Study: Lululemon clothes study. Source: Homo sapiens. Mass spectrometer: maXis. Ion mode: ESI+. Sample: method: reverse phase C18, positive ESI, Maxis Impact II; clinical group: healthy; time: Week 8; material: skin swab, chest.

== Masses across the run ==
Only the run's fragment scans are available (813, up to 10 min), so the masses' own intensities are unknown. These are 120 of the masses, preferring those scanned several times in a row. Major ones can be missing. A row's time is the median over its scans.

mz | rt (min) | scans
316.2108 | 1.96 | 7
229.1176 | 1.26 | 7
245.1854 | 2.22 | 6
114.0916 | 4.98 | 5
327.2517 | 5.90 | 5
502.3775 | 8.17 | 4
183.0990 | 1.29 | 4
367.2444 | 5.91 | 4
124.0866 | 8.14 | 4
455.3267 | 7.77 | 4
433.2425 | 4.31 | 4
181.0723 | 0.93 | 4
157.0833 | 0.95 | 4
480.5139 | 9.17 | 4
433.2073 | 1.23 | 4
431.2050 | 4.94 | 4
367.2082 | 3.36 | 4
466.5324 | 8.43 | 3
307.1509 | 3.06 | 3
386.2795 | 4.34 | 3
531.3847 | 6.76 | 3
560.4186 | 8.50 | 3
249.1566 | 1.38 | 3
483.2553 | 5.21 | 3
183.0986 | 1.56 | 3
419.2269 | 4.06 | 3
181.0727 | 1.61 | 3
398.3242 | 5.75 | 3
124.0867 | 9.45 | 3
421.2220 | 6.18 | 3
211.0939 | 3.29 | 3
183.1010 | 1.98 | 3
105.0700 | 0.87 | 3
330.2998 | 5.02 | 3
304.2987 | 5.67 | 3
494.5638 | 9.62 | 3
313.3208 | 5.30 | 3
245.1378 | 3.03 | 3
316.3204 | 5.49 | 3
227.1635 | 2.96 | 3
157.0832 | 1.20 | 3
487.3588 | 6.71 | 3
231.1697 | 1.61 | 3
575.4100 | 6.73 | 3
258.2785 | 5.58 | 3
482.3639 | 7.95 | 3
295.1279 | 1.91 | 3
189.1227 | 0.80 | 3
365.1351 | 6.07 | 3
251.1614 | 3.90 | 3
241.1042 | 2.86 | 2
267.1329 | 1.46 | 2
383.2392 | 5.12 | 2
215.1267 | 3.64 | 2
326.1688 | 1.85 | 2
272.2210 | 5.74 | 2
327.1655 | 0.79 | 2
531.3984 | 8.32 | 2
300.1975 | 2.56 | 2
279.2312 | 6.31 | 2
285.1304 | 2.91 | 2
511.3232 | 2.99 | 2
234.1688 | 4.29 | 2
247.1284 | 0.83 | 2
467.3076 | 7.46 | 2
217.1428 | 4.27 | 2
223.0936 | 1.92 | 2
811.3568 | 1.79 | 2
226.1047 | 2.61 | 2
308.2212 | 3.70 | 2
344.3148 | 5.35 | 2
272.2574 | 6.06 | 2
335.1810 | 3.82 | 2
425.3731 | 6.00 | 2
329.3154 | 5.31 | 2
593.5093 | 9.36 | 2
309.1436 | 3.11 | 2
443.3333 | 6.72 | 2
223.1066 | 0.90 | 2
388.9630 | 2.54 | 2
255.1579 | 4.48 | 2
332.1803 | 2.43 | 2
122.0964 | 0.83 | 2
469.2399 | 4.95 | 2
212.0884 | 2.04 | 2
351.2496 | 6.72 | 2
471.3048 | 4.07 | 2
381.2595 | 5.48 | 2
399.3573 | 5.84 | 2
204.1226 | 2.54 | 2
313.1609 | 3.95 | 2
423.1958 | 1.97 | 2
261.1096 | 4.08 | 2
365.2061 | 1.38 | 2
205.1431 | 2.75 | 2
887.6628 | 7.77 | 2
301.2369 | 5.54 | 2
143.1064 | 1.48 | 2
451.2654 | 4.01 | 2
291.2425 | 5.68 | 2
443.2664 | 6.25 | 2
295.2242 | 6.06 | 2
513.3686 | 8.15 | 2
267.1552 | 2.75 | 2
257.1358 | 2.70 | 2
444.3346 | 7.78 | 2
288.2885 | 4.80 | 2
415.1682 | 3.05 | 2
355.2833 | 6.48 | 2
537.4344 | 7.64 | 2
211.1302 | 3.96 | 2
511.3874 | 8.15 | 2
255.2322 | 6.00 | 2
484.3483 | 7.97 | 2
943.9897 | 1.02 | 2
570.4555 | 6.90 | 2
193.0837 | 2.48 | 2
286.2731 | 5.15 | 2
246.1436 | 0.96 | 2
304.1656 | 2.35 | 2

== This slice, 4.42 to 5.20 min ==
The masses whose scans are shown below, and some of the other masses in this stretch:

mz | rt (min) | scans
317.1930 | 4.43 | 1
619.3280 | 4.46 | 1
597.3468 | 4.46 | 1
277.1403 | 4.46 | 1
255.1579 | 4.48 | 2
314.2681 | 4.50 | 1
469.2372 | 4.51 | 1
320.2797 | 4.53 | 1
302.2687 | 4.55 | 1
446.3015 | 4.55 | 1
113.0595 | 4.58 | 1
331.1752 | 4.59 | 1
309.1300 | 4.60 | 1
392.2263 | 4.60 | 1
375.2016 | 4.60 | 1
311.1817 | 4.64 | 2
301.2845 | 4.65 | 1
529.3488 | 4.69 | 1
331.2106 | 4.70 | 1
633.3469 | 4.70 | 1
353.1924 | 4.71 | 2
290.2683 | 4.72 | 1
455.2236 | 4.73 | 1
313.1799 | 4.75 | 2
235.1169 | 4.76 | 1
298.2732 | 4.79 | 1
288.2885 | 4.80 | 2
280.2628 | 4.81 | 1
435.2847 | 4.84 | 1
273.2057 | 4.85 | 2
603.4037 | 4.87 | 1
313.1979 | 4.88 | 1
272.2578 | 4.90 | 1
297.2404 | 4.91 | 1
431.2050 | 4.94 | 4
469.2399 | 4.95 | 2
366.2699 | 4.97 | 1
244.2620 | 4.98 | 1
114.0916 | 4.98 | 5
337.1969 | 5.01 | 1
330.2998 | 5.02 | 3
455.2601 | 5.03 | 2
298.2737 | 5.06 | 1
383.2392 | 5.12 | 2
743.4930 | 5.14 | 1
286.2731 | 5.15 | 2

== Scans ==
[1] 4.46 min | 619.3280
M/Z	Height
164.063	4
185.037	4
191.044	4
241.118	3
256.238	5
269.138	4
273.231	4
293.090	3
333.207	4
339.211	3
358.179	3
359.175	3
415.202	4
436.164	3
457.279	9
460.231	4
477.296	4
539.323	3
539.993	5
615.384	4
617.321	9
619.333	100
Best ion formula, uncertain: C28H52NaO13+. This ion alone may not settle the call.

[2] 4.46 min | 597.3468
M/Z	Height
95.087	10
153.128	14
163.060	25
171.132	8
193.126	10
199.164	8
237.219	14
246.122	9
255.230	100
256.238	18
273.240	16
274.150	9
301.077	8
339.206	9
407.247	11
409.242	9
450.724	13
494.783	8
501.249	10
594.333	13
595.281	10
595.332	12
Best ion formula, uncertain: C28H53O13+. (p = 0.79).
Structure candidates for C28H52O13 [M+H]+, most likely first: COC(=O)CCCCCCCCCCCCCCOC1OC(COC2OC(CO)C(O)C(O)C2O)C(O)C(O)C1O, p=0.19 | CC(CCCCCCCCCCCCCC(=O)O)OC1OC(CO)C(O)C(O)C1OC1OC(CO)C(O)C(O)C1O, p=0.11 | COC(=O)CCCCCCCCCCCCCCOC1OC(CO)C(OC2OC(CO)C(O)C(O)C2O)C(O)C1O, p=0.11 | O=C(O)CCCCCCCCCCCCCCCOC1OC(CO)C(O)C(O)C1OC1OC(CO)C(O)C(O)C1O, p=0.10 | CCCCCCCC(O)C(CCCCCC)C(=O)OCC1OC(OC2OC(CO)C(O)C(O)C2O)C(O)C(O)C1O, p=0.08 | something else, p=0.41
Peak assignments: 95.087: C7H11+ | 153.128: C10H17O+ | 163.060: C6H11O5+ | 237.219: C16H29O+ | 255.230: C16H31O2+ | 273.240: C16H33O3+ | 301.077: C9H17O11+ | 409.242: C19H37O9+ | 501.249: C21H41O13+ (C7H12 lost)

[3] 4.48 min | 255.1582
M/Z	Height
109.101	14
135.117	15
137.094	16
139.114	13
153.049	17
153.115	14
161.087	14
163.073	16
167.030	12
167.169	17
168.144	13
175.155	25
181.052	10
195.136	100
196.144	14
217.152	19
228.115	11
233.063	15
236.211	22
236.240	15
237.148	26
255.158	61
Best ion formula, uncertain: C14H23O4+. A better scan would help confirm this.

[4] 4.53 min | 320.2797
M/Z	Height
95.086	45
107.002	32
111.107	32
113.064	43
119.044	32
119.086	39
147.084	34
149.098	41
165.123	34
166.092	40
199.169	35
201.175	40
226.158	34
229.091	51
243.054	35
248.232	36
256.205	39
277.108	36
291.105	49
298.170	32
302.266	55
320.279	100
Best ion formula, uncertain: C17H38NO4+. This ion alone may not settle the call. Much of the strong signal is not assigned to this ion.

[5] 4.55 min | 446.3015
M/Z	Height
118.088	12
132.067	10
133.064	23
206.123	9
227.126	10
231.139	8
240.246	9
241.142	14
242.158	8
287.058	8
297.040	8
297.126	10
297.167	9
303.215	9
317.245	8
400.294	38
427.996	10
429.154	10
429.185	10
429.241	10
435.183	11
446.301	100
Mass differences fit CH2O2 to 400.294. By mass alone: 118.088 C5H12NO2+. Ranked ion formulas (unconfirmed): C25H40N3O4+ 0.27.

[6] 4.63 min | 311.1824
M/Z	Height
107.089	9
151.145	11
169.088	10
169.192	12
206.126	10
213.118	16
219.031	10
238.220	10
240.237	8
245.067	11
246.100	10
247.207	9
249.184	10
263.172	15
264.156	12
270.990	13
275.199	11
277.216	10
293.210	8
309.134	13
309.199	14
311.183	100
Best ion formula, uncertain: C17H27O5+. This spectrum alone may not be enough to confirm it. Much of the strong signal is not assigned to this ion.

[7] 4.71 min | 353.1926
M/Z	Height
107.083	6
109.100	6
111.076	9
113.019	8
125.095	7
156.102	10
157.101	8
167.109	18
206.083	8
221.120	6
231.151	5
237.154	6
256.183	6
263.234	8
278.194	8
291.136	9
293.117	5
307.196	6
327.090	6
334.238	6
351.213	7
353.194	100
Best ion formula, uncertain: C17H30NaO6+. This spectrum alone may not be enough to confirm it.

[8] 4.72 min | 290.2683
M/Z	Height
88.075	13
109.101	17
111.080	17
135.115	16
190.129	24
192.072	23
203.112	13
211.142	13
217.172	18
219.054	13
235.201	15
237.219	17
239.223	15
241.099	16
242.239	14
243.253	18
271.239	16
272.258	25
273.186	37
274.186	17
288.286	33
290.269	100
Mass differences fit H2O to 272.258. By mass alone: 88.075 C4H10NO+.

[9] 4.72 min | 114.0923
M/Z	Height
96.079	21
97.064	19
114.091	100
Likely formula C6H11NO ([M+H]+, ion C6H12NO+). A better scan would help confirm this. (p = 0.83).
Peak assignments: 96.079: C6H10N+ (H2O lost) | 97.064: C6H9O+ (NH3 lost) | 114.091: C6H12NO+ (precursor)

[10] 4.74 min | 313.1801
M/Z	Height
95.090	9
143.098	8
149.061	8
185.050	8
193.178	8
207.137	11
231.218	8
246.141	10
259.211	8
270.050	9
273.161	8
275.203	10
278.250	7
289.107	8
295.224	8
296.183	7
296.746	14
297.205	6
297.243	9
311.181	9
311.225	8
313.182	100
Best ion formula, uncertain: C18H26NaO3+. This ion alone may not settle the call.

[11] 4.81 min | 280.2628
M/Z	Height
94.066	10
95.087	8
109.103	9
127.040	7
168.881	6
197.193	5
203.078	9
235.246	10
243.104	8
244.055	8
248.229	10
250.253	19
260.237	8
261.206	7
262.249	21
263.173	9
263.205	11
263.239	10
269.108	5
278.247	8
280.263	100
Best ion formula, uncertain: C18H34NO+. May be an in-source fragment.

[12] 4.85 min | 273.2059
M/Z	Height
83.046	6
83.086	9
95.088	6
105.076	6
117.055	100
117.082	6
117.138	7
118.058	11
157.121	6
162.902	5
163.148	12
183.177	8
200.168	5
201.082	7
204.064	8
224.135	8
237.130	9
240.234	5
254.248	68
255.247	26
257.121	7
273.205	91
By mass alone: 117.138 C6H17N2+, 83.086 C6H11+.

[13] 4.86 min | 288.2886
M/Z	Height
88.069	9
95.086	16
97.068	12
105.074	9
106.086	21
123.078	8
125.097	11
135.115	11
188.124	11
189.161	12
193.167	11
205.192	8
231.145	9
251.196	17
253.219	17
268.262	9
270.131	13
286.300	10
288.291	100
Best ion formula, uncertain: C17H38NO2+. A better scan would help confirm this.

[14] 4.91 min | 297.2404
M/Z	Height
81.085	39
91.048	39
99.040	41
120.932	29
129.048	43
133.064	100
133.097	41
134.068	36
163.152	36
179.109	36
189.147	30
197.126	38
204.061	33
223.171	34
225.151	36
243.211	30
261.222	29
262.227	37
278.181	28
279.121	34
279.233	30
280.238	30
Mass differences fit 2 H2O to 261.222, 3 H2O to 243.211.

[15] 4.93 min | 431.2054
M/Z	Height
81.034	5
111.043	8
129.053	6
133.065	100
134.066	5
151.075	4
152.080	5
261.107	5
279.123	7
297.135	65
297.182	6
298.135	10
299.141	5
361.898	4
Likely formula C24H30O7 ([M+H]+, ion C24H31O7+). (p = 0.84).
Peak assignments: 81.034: C5H5O+ | 111.043: C6H7O2+ | 129.053: C6H9O3+ | 133.065: C9H9O+ | 151.075: C9H11O2+ | 279.123: C15H19O5+ | 297.135: C15H21O6+ | 297.182: C20H25O2+

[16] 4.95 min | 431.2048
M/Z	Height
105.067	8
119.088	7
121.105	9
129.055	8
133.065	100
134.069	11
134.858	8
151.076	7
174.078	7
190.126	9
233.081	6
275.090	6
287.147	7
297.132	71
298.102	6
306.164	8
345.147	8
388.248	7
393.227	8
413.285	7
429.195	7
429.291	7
Likely formula C24H30O7 ([M+H]+, ion C24H31O7+). A better scan would help confirm this. (p = 0.90).
Peak assignments: 129.055: C6H9O3+ | 133.065: C9H9O+ | 151.076: C9H11O2+ | 233.081: C13H13O4+ | 275.090: C15H15O5+ | 287.147: C14H23O6+ | 297.132: C15H21O6+ | 345.147: C23H21O3+

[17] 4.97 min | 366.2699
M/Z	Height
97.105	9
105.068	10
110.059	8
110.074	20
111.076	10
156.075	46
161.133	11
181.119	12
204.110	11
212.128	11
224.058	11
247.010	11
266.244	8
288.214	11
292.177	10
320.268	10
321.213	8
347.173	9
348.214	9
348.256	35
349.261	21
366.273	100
Mass differences fit C2H7N to 321.213, CH2O2 to 320.268.

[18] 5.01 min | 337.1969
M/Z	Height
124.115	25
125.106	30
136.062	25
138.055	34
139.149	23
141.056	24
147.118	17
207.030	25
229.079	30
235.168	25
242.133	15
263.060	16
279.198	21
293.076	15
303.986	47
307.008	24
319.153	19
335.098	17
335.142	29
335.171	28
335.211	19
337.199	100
By mass alone: 139.149 C10H19+.

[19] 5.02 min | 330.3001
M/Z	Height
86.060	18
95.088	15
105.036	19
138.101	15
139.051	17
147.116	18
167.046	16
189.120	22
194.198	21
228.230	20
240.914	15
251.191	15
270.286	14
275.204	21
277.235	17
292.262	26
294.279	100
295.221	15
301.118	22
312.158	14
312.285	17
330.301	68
Best ion formula, uncertain: C19H40NO3+. Much of the strong signal is not assigned to this ion.

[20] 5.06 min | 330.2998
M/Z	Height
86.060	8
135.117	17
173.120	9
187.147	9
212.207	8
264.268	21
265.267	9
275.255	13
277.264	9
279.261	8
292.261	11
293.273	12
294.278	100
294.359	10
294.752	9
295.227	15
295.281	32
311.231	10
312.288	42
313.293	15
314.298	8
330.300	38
Best ion formula, uncertain: C19H40NO3+. (p = 0.88).
Peak assignments: 86.060: C4H8NO+ | 135.117: C10H15+ | 264.268: C18H34N+ | 275.255: C16H35O3+ (C3H5N lost) | 294.278: C19H36NO+ (2 H2O lost) | 312.288: C19H38NO2+ (H2O lost) | 330.300: C19H40NO3+ (precursor)

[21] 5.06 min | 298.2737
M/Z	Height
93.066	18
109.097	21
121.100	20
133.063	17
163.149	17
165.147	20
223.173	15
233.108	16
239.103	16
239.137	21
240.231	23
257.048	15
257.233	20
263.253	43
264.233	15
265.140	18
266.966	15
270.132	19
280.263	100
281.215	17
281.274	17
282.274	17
The ion is C18H36NO2+. Much of the strong signal is not assigned to this ion.

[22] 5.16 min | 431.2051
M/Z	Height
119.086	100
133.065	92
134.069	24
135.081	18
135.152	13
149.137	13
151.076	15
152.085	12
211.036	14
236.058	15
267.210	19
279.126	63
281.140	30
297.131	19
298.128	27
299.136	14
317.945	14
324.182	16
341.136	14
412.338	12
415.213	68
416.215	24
Best ion formula, uncertain: C24H31O7+.

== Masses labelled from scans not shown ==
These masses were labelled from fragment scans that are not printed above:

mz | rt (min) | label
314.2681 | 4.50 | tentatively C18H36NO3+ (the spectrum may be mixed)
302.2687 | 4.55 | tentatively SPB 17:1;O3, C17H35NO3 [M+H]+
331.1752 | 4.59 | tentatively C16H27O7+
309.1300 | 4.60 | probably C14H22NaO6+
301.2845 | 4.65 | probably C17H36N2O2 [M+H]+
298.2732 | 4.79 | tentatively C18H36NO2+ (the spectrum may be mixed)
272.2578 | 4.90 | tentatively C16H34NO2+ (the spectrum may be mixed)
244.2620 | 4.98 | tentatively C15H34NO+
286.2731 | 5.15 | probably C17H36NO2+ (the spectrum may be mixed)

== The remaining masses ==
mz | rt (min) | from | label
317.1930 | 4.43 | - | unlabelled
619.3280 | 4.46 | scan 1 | tentatively C28H52NaO13+
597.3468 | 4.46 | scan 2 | tentatively C28H53O13+
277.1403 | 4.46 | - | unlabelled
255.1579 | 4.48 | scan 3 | tentatively C14H23O4+
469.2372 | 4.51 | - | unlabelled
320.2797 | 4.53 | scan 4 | tentatively C17H38NO4+ (the spectrum may be mixed)
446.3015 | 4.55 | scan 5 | unlabelled
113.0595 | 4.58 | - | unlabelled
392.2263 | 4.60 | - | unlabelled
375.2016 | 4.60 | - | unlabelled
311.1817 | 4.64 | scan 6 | tentatively C17H27O5+ (the spectrum may be mixed)
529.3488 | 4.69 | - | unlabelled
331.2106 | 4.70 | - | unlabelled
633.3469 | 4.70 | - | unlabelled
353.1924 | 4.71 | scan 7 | tentatively C17H30NaO6+
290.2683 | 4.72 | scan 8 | unlabelled
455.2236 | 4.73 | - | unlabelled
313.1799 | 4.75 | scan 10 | tentatively C18H26NaO3+
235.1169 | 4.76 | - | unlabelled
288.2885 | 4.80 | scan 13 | tentatively C17H38NO2+
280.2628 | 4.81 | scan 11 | tentatively C18H34NO+
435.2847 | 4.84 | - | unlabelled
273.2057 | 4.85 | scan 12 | unlabelled
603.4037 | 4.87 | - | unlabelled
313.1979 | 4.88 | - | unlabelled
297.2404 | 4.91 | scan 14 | unlabelled
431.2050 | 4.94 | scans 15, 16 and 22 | probably C24H30O7 [M+H]+
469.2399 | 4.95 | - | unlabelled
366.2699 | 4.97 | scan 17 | unlabelled
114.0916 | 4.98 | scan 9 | probably C6H11NO [M+H]+
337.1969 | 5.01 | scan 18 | unlabelled
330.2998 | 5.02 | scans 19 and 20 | tentatively C19H40NO3+ (the spectrum may be mixed)
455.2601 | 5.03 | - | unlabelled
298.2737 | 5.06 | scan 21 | probably C18H36NO2+ (the spectrum may be mixed)
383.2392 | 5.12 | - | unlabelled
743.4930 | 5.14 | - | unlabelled